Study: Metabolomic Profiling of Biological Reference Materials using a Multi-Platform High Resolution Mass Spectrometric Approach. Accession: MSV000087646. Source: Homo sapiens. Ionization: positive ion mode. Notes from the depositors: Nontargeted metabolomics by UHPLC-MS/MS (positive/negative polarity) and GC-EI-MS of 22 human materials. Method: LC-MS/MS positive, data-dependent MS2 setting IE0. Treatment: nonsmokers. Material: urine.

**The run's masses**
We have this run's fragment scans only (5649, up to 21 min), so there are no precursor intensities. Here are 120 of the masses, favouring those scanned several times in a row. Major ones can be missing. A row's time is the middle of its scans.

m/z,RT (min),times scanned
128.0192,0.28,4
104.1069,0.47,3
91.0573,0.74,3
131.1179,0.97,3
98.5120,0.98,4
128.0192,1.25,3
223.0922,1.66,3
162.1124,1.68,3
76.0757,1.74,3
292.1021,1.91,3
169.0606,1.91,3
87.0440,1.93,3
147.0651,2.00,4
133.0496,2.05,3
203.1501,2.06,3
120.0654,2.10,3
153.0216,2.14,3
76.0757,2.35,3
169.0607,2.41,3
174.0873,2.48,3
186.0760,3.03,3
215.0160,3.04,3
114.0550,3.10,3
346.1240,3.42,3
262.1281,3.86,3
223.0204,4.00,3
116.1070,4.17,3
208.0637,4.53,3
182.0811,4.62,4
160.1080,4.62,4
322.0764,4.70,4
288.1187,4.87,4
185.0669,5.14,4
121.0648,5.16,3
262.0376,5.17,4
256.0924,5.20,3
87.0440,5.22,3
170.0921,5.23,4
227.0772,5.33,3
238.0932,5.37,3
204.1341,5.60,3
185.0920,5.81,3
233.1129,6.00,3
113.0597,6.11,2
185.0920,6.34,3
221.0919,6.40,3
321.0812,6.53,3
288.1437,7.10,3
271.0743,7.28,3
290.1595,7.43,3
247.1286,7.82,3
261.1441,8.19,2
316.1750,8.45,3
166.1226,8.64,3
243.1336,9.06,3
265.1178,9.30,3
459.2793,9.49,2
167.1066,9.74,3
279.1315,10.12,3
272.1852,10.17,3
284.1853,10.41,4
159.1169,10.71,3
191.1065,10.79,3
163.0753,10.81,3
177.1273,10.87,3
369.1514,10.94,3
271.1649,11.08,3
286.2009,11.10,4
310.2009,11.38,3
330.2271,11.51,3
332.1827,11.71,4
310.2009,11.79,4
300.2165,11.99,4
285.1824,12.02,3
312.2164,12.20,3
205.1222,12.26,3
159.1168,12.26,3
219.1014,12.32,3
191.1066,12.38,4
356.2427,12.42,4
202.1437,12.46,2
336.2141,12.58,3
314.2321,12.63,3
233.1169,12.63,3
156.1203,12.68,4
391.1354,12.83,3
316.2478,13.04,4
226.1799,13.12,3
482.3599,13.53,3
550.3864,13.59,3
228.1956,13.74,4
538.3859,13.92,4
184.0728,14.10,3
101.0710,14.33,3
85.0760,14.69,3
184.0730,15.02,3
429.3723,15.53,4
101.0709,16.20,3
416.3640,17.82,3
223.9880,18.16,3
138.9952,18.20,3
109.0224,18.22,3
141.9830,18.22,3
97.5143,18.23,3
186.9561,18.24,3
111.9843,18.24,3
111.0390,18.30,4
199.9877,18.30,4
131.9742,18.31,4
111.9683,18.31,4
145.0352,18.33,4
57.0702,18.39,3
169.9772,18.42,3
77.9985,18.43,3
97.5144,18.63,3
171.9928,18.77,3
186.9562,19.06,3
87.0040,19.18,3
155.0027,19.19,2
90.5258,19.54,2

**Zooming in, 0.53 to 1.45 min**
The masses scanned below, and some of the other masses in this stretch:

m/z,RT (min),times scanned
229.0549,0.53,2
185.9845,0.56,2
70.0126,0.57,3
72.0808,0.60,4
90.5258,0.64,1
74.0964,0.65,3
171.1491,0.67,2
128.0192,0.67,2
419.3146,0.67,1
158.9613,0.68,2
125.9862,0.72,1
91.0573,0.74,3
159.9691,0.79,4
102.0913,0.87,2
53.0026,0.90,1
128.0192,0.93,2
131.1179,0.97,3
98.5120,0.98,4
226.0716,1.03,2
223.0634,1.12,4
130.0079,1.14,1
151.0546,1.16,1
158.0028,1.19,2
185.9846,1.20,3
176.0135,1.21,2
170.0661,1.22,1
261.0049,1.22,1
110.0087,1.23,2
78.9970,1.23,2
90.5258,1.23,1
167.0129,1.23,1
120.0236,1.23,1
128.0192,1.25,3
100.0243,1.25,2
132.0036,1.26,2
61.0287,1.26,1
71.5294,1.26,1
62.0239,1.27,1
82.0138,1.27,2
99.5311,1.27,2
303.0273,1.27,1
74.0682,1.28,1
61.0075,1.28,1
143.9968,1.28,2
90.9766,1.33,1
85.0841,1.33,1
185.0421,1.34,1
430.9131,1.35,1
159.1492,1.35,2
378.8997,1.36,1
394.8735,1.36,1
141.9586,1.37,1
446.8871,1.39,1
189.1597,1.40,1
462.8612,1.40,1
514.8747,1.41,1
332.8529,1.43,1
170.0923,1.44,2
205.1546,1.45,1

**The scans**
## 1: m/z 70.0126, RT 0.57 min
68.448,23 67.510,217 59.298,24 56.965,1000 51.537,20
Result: Reads as inorganic or metal-containing ion. This scan alone may not settle the call.

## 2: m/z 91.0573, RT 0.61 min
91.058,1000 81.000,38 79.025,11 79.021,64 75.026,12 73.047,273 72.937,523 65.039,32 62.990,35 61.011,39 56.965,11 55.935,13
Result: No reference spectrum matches. Formula: undetermined. Losses from the precursor: H2O to 73.047.

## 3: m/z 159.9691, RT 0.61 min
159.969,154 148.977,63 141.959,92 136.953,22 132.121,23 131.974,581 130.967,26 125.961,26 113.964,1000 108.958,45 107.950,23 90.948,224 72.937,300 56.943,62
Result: Reads as inorganic or metal-containing ion.

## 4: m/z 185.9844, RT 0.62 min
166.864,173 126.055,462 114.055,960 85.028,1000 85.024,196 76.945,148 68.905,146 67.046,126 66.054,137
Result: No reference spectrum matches. Formula: undetermined.

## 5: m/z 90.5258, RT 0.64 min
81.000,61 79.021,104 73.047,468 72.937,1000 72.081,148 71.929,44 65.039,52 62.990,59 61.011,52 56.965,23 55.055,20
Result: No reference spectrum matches. Formula: undetermined.

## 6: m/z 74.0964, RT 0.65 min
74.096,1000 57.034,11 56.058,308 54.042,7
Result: Composition C4H12N+; not identified further.

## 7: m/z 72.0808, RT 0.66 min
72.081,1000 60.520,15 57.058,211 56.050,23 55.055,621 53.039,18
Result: C4H10N+; most likely C4H9N as [M+H]+. No structure assigned.
Possible structures (probability): Pyrrolidine, C1CCNC1 as [M+H]+ (25%); 1-amino-2-methylpropan-2-ol, CC(C)(O)CN as [M+H-H2O]+ (5%); not listed (70%)

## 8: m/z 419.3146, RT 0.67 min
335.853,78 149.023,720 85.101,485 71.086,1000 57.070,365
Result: Fragment formulas: 149.023 C8H5O3+, 85.101 C6H13+, 71.086 C5H11+. C26H43O4+; most likely C26H42O4 as [M+H]+. No structure assigned. Likely class: Benzene and substituted derivatives.

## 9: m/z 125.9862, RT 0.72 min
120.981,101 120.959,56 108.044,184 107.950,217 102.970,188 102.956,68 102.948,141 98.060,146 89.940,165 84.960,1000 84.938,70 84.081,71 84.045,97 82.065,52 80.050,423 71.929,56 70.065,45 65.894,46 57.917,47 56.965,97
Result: Reads as inorganic or metal-containing ion.

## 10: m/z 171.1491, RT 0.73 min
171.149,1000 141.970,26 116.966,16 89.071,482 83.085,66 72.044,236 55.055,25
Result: Assigned product ions: 89.071 C3H9N2O+, 72.044 C3H6NO+. C9H19N2O+; most likely C9H18N2O as [M+H]+. No structure assigned.
Possible structures for C9H18N2O [M+H]+ (probability): 3-Cyclohexyl-1,1-dimethylurea, CN(C)C(=O)NC1CCCCC1 (28%); not listed (72%)

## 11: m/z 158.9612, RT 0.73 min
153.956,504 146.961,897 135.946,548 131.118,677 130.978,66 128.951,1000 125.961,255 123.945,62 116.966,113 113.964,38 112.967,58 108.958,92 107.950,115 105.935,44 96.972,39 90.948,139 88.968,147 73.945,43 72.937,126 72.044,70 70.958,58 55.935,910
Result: Reads as inorganic or metal-containing ion.

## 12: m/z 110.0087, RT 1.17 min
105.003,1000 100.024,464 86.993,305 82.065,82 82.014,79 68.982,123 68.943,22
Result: Probably not a sample metabolite as such: magnesium adduct ion, MgC3H4NO2+.

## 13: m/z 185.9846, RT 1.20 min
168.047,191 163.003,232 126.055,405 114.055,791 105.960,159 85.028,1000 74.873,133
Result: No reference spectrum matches. Formula: undetermined.

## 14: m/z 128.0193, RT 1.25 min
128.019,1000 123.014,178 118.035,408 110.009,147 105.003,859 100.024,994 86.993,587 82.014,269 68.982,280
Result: Probably not a sample metabolite as such: magnesium adduct ion, MgC3H6NO3+.

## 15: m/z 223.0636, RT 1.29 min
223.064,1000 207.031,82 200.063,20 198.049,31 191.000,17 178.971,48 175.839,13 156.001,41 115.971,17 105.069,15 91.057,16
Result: Probably not a sample metabolite as such: magnesium adduct ion, MgC10H15O2S+.

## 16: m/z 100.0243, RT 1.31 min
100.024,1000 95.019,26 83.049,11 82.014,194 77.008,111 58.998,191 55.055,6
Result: Probably not a sample metabolite as such: magnesium adduct ion, MgC2H6NO2+. This scan alone may not settle the call.

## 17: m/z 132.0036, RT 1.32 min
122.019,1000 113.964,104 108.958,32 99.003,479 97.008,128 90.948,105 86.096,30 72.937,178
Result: Reads as inorganic or metal-containing ion. This scan alone may not settle the call.

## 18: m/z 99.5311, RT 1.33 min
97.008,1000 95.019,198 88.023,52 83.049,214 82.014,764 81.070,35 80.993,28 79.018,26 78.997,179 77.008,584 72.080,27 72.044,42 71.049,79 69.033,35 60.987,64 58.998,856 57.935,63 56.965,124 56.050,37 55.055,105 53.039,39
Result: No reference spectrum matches. Formula: undetermined.

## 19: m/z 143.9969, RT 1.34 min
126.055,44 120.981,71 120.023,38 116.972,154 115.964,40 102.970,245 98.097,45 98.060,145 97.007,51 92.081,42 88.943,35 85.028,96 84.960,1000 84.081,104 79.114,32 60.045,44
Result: Reads as inorganic or metal-containing ion.

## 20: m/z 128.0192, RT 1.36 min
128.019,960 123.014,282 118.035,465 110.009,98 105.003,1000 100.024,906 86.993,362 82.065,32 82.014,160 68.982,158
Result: Probably not a sample metabolite as such: magnesium adduct ion, MgC3H6NO3+.

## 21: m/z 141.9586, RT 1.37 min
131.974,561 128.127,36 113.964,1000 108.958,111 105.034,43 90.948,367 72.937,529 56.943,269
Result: Reads as inorganic or metal-containing ion.

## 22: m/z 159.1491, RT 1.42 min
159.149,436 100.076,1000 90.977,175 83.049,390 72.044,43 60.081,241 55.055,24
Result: Assigned product ions: 100.076 C5H10NO+, 83.049 C5H7O+. Composition C8H19N2O+; not identified further.
Possible structures for C8H19N2O [M]+ (probability): (5-amino-5-oxopentyl)-trimethylazanium, C[N+](C)(C)CCCCC(N)=O (16%); CC(CC(N)=O)C[N+](C)(C)C (in silico) (15%); (5-amino-5-oxopentan-2-yl)-trimethylazanium, CC(CCC(N)=O)[N+](C)(C)C (9%); not listed (60%)

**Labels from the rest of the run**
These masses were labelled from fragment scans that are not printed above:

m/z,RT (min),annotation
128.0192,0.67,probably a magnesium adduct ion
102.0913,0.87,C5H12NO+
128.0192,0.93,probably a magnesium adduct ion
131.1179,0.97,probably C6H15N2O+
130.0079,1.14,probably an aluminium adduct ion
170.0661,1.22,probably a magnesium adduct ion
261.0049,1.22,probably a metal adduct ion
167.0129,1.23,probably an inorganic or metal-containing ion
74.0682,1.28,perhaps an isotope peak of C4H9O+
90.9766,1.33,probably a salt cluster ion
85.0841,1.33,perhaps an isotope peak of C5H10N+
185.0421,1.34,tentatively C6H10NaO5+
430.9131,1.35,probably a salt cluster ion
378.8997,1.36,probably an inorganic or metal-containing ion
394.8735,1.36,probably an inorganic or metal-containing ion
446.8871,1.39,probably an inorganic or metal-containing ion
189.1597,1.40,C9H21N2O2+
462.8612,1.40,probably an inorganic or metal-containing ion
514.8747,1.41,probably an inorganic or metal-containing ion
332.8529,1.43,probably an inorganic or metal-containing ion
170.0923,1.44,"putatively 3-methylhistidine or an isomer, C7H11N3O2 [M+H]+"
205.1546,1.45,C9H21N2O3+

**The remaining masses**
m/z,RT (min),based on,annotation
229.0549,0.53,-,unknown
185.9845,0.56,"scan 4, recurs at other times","unknown (perhaps background, or a peak's tail)"
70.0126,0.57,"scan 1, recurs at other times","probably an inorganic or metal-containing ion (perhaps background, or a peak's tail)"
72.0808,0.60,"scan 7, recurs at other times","probably C4H9N [M+H]+ (perhaps background, or a peak's tail)"
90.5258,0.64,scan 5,unknown
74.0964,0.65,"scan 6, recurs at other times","probably C4H12N+ (perhaps background, or a peak's tail)"
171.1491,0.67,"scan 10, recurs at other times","probably C9H18N2O [M+H]+ (perhaps background, or a peak's tail)"
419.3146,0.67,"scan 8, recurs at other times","probably C26H42O4 [M+H]+ (perhaps background, or a peak's tail)"
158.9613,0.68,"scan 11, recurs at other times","probably an inorganic or metal-containing ion (perhaps background, or a peak's tail)"
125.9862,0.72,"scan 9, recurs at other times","probably an inorganic or metal-containing ion (perhaps background, or a peak's tail)"
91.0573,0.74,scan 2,unknown
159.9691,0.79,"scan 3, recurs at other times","probably an inorganic or metal-containing ion (perhaps background, or a peak's tail)"
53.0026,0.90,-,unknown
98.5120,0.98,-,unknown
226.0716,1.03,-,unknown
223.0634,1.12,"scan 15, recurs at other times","probably a magnesium adduct ion (perhaps background, or a peak's tail)"
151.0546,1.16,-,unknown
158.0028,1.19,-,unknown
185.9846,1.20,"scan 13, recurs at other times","unknown (perhaps background, or a peak's tail)"
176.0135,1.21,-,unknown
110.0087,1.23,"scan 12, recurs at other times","probably a magnesium adduct ion (perhaps background, or a peak's tail)"
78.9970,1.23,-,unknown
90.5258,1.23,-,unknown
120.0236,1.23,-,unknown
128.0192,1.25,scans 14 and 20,probably a magnesium adduct ion
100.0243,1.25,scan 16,probably a magnesium adduct ion
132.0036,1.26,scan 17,probably an inorganic or metal-containing ion
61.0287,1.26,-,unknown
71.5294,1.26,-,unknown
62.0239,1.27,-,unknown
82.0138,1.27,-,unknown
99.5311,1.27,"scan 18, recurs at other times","unknown (perhaps background, or a peak's tail)"
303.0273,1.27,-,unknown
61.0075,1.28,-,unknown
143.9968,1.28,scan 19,probably an inorganic or metal-containing ion
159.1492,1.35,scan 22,C8H19N2O+
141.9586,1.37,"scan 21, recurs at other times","probably an inorganic or metal-containing ion (perhaps background, or a peak's tail)"